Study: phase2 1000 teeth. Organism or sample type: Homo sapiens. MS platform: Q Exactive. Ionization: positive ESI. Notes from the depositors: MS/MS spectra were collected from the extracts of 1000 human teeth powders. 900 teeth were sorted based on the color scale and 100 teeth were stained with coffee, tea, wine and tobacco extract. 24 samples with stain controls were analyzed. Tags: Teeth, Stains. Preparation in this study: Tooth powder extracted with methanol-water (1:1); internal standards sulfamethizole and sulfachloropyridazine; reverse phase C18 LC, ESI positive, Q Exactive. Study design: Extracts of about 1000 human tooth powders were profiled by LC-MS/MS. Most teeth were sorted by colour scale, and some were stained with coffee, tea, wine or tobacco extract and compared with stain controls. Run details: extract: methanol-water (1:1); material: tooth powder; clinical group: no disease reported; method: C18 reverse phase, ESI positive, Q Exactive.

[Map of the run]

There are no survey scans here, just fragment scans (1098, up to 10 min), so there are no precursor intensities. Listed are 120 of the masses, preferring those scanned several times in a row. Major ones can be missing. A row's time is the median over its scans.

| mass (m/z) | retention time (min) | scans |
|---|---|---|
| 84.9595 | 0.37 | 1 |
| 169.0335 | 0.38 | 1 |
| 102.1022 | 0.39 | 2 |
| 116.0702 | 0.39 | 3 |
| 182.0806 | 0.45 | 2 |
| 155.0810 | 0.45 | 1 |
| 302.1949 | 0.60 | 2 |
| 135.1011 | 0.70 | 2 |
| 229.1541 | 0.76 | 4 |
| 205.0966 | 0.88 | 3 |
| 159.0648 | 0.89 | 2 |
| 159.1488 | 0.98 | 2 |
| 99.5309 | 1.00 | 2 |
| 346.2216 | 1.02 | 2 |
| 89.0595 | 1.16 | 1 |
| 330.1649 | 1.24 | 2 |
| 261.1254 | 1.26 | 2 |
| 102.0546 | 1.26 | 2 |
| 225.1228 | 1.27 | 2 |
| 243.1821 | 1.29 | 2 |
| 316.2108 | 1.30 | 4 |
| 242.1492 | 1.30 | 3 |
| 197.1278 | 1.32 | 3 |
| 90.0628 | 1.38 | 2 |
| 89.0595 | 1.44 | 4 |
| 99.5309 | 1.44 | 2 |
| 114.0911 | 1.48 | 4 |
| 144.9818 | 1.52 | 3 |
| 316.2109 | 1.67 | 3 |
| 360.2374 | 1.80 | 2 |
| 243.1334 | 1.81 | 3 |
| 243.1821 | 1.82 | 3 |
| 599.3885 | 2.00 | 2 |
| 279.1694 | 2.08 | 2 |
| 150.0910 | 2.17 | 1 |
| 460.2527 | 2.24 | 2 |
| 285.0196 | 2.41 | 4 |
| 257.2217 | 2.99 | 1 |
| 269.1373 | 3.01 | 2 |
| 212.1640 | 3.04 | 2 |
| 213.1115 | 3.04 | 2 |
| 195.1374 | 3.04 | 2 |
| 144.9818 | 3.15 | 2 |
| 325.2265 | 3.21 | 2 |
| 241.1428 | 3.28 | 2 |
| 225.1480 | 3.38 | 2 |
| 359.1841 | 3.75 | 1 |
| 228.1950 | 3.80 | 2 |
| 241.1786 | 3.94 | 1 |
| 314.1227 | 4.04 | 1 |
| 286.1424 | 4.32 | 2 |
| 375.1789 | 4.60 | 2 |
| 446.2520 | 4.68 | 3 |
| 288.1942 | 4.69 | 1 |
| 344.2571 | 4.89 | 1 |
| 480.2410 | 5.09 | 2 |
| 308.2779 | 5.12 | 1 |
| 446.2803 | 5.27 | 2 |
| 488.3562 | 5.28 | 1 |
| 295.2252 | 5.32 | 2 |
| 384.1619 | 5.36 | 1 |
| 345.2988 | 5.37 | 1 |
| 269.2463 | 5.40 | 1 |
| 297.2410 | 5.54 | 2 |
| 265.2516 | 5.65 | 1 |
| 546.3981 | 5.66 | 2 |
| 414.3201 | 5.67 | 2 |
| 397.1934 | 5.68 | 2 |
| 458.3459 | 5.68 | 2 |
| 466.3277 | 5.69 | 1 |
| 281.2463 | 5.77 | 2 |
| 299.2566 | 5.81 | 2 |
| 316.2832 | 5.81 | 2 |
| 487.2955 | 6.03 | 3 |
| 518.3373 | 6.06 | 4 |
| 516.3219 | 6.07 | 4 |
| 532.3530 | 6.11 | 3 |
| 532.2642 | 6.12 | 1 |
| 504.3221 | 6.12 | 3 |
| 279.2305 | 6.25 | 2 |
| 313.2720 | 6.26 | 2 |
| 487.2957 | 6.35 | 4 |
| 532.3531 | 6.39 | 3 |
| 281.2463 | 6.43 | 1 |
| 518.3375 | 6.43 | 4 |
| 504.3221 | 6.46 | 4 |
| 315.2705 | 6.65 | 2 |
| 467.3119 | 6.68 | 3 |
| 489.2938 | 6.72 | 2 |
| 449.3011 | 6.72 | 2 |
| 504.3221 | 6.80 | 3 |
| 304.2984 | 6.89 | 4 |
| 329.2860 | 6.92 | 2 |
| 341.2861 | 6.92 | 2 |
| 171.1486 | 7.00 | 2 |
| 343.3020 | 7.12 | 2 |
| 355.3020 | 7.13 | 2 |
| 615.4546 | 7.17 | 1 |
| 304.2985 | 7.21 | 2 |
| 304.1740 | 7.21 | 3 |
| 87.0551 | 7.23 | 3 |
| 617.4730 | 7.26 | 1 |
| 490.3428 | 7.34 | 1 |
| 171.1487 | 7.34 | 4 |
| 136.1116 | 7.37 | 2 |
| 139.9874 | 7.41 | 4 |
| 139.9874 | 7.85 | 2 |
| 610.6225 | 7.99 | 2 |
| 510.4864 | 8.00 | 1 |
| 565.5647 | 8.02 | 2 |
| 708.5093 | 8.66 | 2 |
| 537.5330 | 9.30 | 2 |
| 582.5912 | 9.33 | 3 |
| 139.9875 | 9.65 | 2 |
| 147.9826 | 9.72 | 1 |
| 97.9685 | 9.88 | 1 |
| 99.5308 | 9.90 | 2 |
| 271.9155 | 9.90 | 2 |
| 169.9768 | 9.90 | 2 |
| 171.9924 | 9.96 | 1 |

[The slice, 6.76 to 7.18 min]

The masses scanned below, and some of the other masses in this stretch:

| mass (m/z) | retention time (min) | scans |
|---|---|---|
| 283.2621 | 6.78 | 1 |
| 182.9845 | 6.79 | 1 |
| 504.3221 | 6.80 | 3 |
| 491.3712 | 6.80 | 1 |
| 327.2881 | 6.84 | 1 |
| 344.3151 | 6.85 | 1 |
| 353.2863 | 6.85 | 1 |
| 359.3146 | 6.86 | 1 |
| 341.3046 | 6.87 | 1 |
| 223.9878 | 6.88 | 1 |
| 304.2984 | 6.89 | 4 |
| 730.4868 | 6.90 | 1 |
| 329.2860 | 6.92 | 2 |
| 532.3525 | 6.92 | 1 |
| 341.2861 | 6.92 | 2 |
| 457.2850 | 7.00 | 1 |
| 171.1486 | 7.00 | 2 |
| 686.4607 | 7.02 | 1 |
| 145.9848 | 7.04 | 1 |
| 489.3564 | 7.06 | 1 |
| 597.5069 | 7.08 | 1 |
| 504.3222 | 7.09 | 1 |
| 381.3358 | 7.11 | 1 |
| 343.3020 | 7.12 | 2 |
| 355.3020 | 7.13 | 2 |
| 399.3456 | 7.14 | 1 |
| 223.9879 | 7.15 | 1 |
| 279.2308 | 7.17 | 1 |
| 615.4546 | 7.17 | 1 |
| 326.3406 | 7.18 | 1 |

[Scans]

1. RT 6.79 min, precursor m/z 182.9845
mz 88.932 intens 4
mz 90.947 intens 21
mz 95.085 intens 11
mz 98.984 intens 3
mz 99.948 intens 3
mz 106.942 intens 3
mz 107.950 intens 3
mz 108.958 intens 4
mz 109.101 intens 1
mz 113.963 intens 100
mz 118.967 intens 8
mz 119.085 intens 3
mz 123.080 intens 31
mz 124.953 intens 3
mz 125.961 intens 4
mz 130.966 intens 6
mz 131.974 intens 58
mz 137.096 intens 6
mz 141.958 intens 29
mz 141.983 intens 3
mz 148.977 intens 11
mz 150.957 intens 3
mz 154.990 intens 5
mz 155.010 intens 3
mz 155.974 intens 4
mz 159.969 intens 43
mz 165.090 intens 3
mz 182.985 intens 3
Reads as iron adduct ion (FeC5H7N2O2+). A better scan would help confirm this. Confidence 0.91.

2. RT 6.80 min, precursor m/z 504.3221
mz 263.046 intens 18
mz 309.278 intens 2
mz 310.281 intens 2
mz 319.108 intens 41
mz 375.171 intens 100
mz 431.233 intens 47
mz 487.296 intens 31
Tentatively CC(C)(C)c1cc2c(c(C(C)(C)C)c1)OP(=O)(O)Oc1c(cc(C(C)(C)C)cc1C(C)(C)C)C2 (C29H43O4P, [M+NH4]+). Confidence 0.63.
Peaks: 263.046: C13H12O4P+; 319.108: C17H20O4P+; 375.171: C21H28O4P+; 431.233: C25H36O4P+ loss of C4H11N; 487.296: C29H44O4P+ loss of NH3
Ranked candidates for C29H43O4P [M+NH4]+: CC(C)(C)c1cc2c(c(C(C)(C)C)c1)OP(=O)(O)Oc1c(cc(C(C)(C)C)cc1C(C)(C)C)C2 0.63; other 0.37

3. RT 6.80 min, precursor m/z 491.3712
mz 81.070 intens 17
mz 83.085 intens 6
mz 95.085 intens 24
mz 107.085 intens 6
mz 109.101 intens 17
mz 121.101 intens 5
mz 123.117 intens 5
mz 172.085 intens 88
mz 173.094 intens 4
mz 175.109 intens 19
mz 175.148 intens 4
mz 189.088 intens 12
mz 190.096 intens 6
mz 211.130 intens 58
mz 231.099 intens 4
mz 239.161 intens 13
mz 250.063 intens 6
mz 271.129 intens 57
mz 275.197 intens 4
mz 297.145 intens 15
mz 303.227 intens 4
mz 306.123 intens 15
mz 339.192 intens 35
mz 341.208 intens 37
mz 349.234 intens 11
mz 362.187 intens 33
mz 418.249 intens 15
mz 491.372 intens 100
Best ion formula, uncertain: C28H52NaO5+. A better scan would help confirm this. Confidence 0.54.
Peaks: 81.070: C6H9+; 83.085: C6H11+; 95.085: C7H11+; 107.085: C8H11+; 109.101: C8H13+; 121.101: C9H13+; 123.117: C9H15+; 173.094: C10H14NaO+; 175.109: C10H16NaO+; 175.148: C13H19+; 189.088: C10H14NaO2+; 211.130: C10H20NaO3+; 239.161: C12H24NaO3+; 275.197: C16H28NaO2+; 349.234: C19H34NaO4+; 491.372: C28H52NaO5+ (precursor)

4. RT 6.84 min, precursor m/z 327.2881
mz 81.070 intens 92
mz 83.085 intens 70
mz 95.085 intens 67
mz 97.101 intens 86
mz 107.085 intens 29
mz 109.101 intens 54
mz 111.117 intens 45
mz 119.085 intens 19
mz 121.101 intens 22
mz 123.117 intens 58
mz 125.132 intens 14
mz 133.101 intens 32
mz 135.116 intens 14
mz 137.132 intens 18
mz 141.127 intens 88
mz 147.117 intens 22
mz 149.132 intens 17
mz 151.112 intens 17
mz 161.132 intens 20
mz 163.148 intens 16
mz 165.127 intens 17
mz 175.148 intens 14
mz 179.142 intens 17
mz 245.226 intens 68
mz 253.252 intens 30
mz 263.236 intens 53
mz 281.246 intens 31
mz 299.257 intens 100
Composition C20H39O3+; not identified further. Confidence 0.99.
Peaks: 81.070: C6H9+; 83.085: C6H11+; 95.085: C7H11+; 97.101: C7H13+; 107.085: C8H11+; 109.101: C8H13+; 111.117: C8H15+; 119.085: C9H11+; 121.101: C9H13+; 123.117: C9H15+; 125.132: C9H17+; 133.101: C10H13+; 135.116: C10H15+; 137.132: C10H17+; 141.127: C9H17O+; 147.117: C11H15+; 149.132: C11H17+; 151.112: C10H15O+; 161.132: C12H17+; 163.148: C12H19+; 165.127: C11H17O+; 175.148: C13H19+; 179.142: C12H19O+; 245.226: C18H29+; 253.252: C17H33O+ loss of C3H6O2; 263.236: C18H31O+; 281.246: C18H33O2+ loss of C2H6O; 299.257: C18H35O3+ loss of C2H4

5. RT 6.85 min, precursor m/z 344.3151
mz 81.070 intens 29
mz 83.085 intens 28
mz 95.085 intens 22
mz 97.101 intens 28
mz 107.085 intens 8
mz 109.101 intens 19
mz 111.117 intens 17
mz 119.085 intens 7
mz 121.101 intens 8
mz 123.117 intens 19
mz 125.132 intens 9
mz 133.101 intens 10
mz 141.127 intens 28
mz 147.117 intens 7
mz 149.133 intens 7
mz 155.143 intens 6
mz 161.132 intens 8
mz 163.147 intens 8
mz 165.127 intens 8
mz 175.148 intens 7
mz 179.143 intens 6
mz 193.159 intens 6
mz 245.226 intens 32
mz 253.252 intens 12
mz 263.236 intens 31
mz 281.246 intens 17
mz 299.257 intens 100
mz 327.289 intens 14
Composition C20H42NO3+; not identified further. Confidence 1.00.
Peaks: 81.070: C6H9+; 83.085: C6H11+; 95.085: C7H11+; 97.101: C7H13+; 107.085: C8H11+; 109.101: C8H13+; 111.117: C8H15+; 119.085: C9H11+; 121.101: C9H13+; 123.117: C9H15+; 125.132: C9H17+; 133.101: C10H13+; 141.127: C9H17O+; 147.117: C11H15+; 149.133: C11H17+; 155.143: C10H19O+; 161.132: C12H17+; 163.147: C12H19+; 165.127: C11H17O+; 175.148: C13H19+; 179.143: C12H19O+; 245.226: C18H29+; 253.252: C17H33O+ loss of C3H9NO2; 263.236: C18H31O+; 281.246: C18H33O2+; 299.257: C18H35O3+ loss of C2H7N; 327.289: C20H39O3+ loss of NH3

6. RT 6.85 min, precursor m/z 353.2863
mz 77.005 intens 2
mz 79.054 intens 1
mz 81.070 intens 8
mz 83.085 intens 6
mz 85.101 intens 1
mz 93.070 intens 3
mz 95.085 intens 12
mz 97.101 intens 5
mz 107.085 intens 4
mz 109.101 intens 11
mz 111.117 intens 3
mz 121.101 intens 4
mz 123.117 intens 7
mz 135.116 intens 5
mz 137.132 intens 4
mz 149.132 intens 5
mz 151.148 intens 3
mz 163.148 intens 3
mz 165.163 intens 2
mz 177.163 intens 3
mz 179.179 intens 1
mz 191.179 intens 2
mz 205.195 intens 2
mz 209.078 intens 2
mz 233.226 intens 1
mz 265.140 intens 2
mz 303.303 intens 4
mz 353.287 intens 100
Fragments with one fitting formula: 165.163 C12H21+, 163.148 C12H19+, 151.148 C11H19+, 149.132 C11H17+, 137.132 C10H17+, 135.116 C10H15+, 123.117 C9H15+, 121.101 C9H13+, 111.117 C8H15+, 109.101 C8H13+, 107.085 C8H11+, 97.101 C7H13+, 95.085 C7H11+, 93.070 C7H9+, 85.101 C6H13+, 83.085 C6H11+, 81.070 C6H9+, 79.054 C6H7+. Candidate ion formulas, none certain: C22H41OS+ 0.41.

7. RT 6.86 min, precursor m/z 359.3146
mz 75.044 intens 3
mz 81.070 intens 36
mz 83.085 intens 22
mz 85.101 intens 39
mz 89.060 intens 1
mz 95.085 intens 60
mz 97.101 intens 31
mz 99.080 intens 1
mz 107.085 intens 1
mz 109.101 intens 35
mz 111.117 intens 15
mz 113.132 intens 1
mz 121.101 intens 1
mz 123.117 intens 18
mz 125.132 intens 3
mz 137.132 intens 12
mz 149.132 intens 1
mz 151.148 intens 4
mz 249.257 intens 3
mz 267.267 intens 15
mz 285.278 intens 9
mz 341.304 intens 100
C21H42O4, [M+H]+: MG 18:0 or an isomer (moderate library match). (monoacylglycerol).
Peaks: 75.044: C3H7O2+; 81.070: C6H9+; 83.085: C6H11+; 85.101: C6H13+; 95.085: C7H11+; 97.101: C7H13+; 99.080: C6H11O+; 107.085: C8H11+; 109.101: C8H13+; 111.117: C8H15+; 121.101: C9H13+; 123.117: C9H15+; 125.132: C9H17+; 137.132: C10H17+; 151.148: C11H19+; 249.257: C18H33+; 267.267: C18H35O+ loss of C3H8O3; 285.278: C18H37O2+ loss of C3H6O2; 341.304: C21H41O3+ loss of H2O

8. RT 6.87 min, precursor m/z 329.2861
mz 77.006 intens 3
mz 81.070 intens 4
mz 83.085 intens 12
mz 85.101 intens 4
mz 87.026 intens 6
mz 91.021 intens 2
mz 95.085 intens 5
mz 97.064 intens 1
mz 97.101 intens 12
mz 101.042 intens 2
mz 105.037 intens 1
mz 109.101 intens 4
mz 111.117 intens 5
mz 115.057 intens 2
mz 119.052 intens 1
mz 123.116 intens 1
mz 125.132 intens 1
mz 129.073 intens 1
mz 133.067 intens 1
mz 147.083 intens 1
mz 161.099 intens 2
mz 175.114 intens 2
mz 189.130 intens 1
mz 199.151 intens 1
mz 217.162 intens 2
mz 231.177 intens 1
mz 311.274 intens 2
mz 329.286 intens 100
C20H41OS+; most likely C20H40OS as [M+H]+. No structure assigned. Confidence 0.75.
Peaks: 77.006: C2H5OS+; 81.070: C6H9+; 83.085: C6H11+; 85.101: C6H13+; 87.026: C4H7S+; 91.021: C3H7OS+; 95.085: C7H11+; 97.064: C6H9O+; 97.101: C7H13+; 101.042: C5H9S+; 105.037: C4H9OS+; 109.101: C8H13+; 111.117: C8H15+; 115.057: C6H11S+; 119.052: C5H11OS+; 123.116: C9H15+; 125.132: C9H17+; 129.073: C7H13S+; 133.067: C6H13OS+; 147.083: C7H15OS+; 161.099: C8H17OS+; 175.114: C9H19OS+; 189.130: C10H21OS+; 199.151: C12H23S+; 217.162: C12H25OS+; 231.177: C13H27OS+ loss of C7H14; 329.286: C20H41OS+ (precursor)

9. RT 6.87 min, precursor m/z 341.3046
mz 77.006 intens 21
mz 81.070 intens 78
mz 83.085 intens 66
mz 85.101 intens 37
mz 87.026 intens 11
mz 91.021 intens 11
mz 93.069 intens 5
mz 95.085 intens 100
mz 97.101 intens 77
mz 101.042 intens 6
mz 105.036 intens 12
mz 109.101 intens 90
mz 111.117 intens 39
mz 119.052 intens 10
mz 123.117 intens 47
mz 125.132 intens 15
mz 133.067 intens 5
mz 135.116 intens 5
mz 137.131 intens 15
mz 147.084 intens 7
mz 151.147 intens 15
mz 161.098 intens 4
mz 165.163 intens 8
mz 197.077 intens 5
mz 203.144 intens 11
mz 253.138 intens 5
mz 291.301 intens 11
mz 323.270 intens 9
Comes out with scan 7, and the two masses fit one molecule, C21H42O4, as [M+H]+ there and [M+H-H2O]+ here. A weak lead: MG 18:0, C21H42O4, [M+H-H2O]+. Confidence 0.59.
Peaks: 81.070: C6H9+; 83.085: C6H11+; 85.101: C6H13+; 93.069: C7H9+; 95.085: C7H11+; 97.101: C7H13+; 109.101: C8H13+; 111.117: C8H15+; 123.117: C9H15+; 125.132: C9H17+; 135.116: C10H15+; 137.131: C10H17+; 151.147: C11H19+; 165.163: C12H21+

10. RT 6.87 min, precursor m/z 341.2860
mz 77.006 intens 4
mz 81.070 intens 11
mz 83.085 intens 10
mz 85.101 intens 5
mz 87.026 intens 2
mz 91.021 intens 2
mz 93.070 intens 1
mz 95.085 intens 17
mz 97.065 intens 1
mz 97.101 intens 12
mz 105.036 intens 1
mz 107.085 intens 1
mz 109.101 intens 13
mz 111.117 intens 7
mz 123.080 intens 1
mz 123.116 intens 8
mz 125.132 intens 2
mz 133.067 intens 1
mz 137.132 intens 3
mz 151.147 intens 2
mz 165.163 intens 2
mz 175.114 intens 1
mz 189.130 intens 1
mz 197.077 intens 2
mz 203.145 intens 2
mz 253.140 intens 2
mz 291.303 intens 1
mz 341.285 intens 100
Fragments with one fitting formula: 165.163 C12H21+, 151.147 C11H19+, 137.132 C10H17+, 125.132 C9H17+, 123.116 C9H15+, 111.117 C8H15+, 109.101 C8H13+, 107.085 C8H11+, 97.101 C7H13+, 95.085 C7H11+, 93.070 C7H9+, 85.101 C6H13+, 83.085 C6H11+, 81.070 C6H9+. Candidate ion formulas, none certain: C21H41OS+ 0.43.

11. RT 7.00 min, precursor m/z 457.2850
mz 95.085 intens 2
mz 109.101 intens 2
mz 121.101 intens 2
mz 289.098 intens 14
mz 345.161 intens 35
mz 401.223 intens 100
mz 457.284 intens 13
C28H42O3P+; most likely C28H41O3P as [M+H]+. No structure assigned. Confidence 0.71.
Peaks: 289.098: C16H18O3P+; 345.161: C20H26O3P+; 401.223: C24H34O3P+ loss of C4H8; 457.284: C28H42O3P+ (precursor)
Ranked candidates for C28H41O3P [M+H]+: CC(C)(C)c1cc(C(C)(C)C)c2op(O)oc3c(C(C)(C)C)cc(C(C)(C)C)cc3c2c1 0.27; other 0.73

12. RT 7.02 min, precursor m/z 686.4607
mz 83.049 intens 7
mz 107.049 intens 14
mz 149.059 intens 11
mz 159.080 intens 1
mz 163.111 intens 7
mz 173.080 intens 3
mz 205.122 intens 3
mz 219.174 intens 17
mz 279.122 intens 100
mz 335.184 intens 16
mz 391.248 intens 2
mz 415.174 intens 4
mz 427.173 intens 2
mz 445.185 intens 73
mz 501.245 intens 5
C40H64NO8+; most likely C40H60O8 as [M+NH4]+. No structure assigned. Confidence 0.96. Class: Benzene and substituted derivatives.
Peaks: 83.049: C5H7O+; 107.049: C7H7O+; 149.059: C9H9O2+; 163.111: C11H15O+; 219.174: C15H23O+; 279.122: C15H19O5+; 335.184: C19H27O5+; 445.185: C24H29O8+; 501.245: C28H37O8+
Ranked candidates for C40H60O8 [M+NH4]+: CC(C)(C)c1cc(CCC(=O)OCC2(COC(=O)CCc3cc(C(C)(C)C)c(O)c(C(C)(C)C)c3)COCOC2)cc(C(C)(C)C)c1O (in silico) 0.19; CC(COC=O)(COC(=O)CCc1cc(C(C)(C)C)c(O)c(C(C)(C)C)c1)COC(=O)CCc1cc(C(C)(C)C)c(O)c(C(C)(C)C)c1 0.05; other 0.76

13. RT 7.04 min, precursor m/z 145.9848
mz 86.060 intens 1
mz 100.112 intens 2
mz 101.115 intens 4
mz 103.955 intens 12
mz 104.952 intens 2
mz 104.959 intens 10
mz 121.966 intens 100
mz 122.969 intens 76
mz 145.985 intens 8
Likely inorganic or metal-containing ion. Confidence 0.80.

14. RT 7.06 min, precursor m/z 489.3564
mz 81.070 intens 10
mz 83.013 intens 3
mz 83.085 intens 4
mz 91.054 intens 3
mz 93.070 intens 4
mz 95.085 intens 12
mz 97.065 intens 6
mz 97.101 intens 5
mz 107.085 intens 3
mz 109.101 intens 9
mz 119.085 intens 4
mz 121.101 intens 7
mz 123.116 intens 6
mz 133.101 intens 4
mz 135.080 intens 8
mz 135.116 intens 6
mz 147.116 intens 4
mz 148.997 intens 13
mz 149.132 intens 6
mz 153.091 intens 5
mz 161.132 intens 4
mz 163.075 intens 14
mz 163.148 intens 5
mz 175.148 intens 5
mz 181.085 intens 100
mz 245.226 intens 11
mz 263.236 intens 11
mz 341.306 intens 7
Best ion formula, uncertain: C30H49O5+. Confidence 0.76.
Peaks: 81.070: C6H9+; 83.085: C6H11+; 95.085: C7H11+; 97.065: C6H9O+; 97.101: C7H13+; 109.101: C8H13+; 119.085: C9H11+; 121.101: C9H13+; 123.116: C9H15+; 135.080: C9H11O+; 135.116: C10H15+; 149.132: C11H17+; 153.091: C9H13O2+; 163.075: C10H11O2+; 163.148: C12H19+; 175.148: C13H19+; 181.085: C10H13O3+; 245.226: C18H29+; 263.236: C18H31O+; 341.306: C21H41O3+

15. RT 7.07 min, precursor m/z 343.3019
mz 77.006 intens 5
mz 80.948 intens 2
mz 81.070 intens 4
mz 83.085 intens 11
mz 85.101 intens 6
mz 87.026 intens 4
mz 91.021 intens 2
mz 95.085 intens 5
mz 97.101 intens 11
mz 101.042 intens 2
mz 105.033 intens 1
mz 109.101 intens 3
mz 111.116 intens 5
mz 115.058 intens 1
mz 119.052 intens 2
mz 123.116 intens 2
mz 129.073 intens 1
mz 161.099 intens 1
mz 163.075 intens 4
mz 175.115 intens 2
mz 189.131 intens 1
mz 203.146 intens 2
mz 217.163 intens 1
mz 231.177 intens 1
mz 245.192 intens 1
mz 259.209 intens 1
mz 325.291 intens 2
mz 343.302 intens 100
Neutral losses: H2O to 325.291. Candidate ion formulas, none certain: C21H43OS+ 0.62. If right, neutral C21H42OS, [M+H]+. Assuming C21H43OS+: fragments: 325.291 C21H41S+, 259.209 C15H31OS+, 245.192 C14H29OS+, 231.177 C13H27OS+, 203.146 C11H23OS+, 189.131 C10H21OS+, 175.115 C9H19OS+, 161.099 C8H17OS+, 129.073 C7H13S+, 123.116 C9H15+, 119.052 C5H11OS+, 115.058 C6H11S+, 111.116 C8H15+, 109.101 C8H13+, 101.042 C5H9S+, 97.101 C7H13+, 95.085 C7H11+, 91.021 C3H7OS+, 87.026 C4H7S+, 85.101 C6H13+, 83.085 C6H11+, 81.070 C6H9+, 77.006 C2H5OS+.

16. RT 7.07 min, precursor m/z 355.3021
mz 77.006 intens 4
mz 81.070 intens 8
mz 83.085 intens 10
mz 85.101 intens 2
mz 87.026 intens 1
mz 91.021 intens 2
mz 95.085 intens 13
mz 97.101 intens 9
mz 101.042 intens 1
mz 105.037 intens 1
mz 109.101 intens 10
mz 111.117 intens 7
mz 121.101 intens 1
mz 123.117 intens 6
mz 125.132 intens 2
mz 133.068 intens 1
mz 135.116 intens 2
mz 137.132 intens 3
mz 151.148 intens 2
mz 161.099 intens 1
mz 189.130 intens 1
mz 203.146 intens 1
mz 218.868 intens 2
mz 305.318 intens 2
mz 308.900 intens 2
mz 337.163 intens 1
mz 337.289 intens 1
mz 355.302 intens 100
Fragments with one fitting formula: 151.148 C11H19+, 137.132 C10H17+, 135.116 C10H15+, 125.132 C9H17+, 123.117 C9H15+, 121.101 C9H13+, 111.117 C8H15+, 109.101 C8H13+, 97.101 C7H13+, 95.085 C7H11+, 85.101 C6H13+, 83.085 C6H11+, 81.070 C6H9+. Candidate ion formulas, none certain: C22H43OS+ 0.30.

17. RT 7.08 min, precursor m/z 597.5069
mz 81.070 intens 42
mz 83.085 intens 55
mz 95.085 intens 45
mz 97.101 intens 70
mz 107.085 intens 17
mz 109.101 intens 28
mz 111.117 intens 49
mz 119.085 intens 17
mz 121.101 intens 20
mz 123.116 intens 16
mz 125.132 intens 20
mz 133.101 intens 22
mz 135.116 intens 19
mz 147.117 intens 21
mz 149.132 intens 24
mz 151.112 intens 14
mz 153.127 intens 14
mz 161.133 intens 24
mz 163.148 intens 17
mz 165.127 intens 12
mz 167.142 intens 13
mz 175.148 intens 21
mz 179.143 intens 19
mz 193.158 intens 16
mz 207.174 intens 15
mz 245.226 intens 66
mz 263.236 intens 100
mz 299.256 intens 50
Composition C36H69O6+; not identified further. Confidence 0.92. Class: Fatty Acyls.
Peaks: 81.070: C6H9+; 83.085: C6H11+; 95.085: C7H11+; 97.101: C7H13+; 107.085: C8H11+; 109.101: C8H13+; 111.117: C8H15+; 119.085: C9H11+; 121.101: C9H13+; 123.116: C9H15+; 125.132: C9H17+; 133.101: C10H13+; 135.116: C10H15+; 147.117: C11H15+; 149.132: C11H17+; 151.112: C10H15O+; 153.127: C10H17O+; 161.133: C12H17+; 163.148: C12H19+; 165.127: C11H17O+; 167.142: C11H19O+; 175.148: C13H19+; 179.143: C12H19O+; 193.158: C13H21O+; 207.174: C14H23O+; 245.226: C18H29+; 263.236: C18H31O+; 299.256: C18H35O3+

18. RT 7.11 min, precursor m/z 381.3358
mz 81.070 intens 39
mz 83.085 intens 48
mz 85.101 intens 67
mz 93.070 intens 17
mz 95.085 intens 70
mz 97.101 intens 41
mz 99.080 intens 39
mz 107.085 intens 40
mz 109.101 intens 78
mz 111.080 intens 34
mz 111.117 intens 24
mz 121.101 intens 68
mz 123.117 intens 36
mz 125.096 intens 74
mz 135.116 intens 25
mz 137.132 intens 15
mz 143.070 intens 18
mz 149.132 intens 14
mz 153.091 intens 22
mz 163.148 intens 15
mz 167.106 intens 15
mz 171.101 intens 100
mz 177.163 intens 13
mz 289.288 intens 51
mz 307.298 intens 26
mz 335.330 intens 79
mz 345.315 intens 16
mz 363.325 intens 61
Composition C24H45O3+; not identified further. Confidence 0.98.
Peaks: 81.070: C6H9+; 83.085: C6H11+; 85.101: C6H13+; 93.070: C7H9+; 95.085: C7H11+; 97.101: C7H13+; 99.080: C6H11O+; 107.085: C8H11+; 109.101: C8H13+; 111.080: C7H11O+; 111.117: C8H15+; 121.101: C9H13+; 123.117: C9H15+; 125.096: C8H13O+; 135.116: C10H15+; 137.132: C10H17+; 143.070: C7H11O3+; 149.132: C11H17+; 153.091: C9H13O2+; 163.148: C12H19+; 167.106: C10H15O2+; 171.101: C9H15O3+; 177.163: C13H21+; 289.288: C21H37+ loss of C3H8O3; 307.298: C21H39O+ loss of C3H6O2; 335.330: C23H43O+ loss of CH2O2; 345.315: C24H41O+ loss of 2 H2O; 363.325: C24H43O2+ loss of H2O

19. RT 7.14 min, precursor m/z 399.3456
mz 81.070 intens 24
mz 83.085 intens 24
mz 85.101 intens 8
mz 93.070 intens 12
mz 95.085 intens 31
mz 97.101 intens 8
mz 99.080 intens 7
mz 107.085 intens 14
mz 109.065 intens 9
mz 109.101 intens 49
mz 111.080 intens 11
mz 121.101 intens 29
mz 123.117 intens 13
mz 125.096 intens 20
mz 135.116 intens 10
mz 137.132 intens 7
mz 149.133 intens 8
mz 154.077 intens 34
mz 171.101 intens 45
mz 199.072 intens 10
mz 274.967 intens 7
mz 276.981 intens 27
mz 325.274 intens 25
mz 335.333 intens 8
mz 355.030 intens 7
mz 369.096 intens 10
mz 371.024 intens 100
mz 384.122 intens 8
C24H47O4+; most likely C24H46O4 as [M+H]+. No structure assigned. Confidence 0.72.
Peaks: 81.070: C6H9+; 83.085: C6H11+; 85.101: C6H13+; 93.070: C7H9+; 95.085: C7H11+; 97.101: C7H13+; 99.080: C6H11O+; 107.085: C8H11+; 109.065: C7H9O+; 109.101: C8H13+; 111.080: C7H11O+; 121.101: C9H13+; 123.117: C9H15+; 125.096: C8H13O+; 135.116: C10H15+; 137.132: C10H17+; 149.133: C11H17+; 171.101: C9H15O3+; 325.274: C20H37O3+ loss of C4H10O
Ranked candidates for C24H46O4 [M+H]+: Dilauroyl peroxide, CCCCCCCCCCCC(=O)OOC(=O)CCCCCCCCCCC 0.08; other 0.92

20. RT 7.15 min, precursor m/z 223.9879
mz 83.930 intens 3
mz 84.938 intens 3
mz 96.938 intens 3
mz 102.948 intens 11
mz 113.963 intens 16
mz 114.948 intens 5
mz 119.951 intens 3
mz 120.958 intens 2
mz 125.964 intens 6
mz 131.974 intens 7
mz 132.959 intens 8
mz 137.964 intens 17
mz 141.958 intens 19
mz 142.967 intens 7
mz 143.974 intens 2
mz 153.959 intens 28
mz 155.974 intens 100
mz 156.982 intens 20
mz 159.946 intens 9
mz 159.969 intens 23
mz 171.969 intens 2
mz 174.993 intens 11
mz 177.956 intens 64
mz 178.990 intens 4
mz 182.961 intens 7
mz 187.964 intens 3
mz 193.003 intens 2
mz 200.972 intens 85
Likely inorganic or metal-containing ion. Confidence 0.80.

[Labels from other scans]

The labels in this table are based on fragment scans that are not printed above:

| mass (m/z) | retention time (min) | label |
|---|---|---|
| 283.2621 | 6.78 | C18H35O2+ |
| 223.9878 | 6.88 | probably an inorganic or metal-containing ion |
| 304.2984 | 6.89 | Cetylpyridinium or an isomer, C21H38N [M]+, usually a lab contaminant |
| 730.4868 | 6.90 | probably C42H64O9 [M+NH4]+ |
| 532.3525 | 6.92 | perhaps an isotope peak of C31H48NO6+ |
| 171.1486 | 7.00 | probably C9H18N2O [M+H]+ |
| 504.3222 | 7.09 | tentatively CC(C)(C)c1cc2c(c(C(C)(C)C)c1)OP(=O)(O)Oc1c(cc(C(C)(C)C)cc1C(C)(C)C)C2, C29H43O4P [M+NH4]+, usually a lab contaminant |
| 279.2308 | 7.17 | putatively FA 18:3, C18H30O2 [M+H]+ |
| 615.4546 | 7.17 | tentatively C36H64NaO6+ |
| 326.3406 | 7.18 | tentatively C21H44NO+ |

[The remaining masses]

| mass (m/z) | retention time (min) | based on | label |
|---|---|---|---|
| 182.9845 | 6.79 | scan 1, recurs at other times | probably an iron adduct ion (perhaps background, or a peak's tail) |
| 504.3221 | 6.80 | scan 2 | tentatively CC(C)(C)c1cc2c(c(C(C)(C)C)c1)OP(=O)(O)Oc1c(cc(C(C)(C)C)cc1C(C)(C)C)C2, C29H43O4P [M+NH4]+, usually a lab contaminant |
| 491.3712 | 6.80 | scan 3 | tentatively C28H52NaO5+ |
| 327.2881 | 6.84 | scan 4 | C20H39O3+ |
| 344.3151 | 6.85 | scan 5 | C20H42NO3+ |
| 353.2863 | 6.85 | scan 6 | unknown |
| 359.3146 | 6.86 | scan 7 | tentatively MG 18:0 or an isomer, C21H42O4 [M+H]+ |
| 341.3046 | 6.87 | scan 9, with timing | probably [M+H-H2O]+ of the molecule that gives 359.3146 (tentatively MG 18:0 or an isomer) |
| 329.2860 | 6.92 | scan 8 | probably C20H40OS [M+H]+ |
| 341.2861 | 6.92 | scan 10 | unknown |
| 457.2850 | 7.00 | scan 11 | probably C28H41O3P [M+H]+ |
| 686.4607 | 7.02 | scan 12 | probably C40H60O8 [M+NH4]+ |
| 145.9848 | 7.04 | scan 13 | probably an inorganic or metal-containing ion |
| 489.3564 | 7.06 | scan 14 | tentatively C30H49O5+ |
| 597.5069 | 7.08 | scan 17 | C36H69O6+ |
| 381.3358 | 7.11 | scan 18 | C24H45O3+ |
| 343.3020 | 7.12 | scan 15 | unknown |
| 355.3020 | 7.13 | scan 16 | unknown |
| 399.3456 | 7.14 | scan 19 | probably C24H46O4 [M+H]+ |
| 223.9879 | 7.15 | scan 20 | probably an inorganic or metal-containing ion |

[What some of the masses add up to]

- At 6.86 min, 2 masses probably come from one molecule, tentatively MG 18:0 or an isomer (C21H42O4): 359.3146 [M+H]+ and 341.3046 [M+H-H2O]+.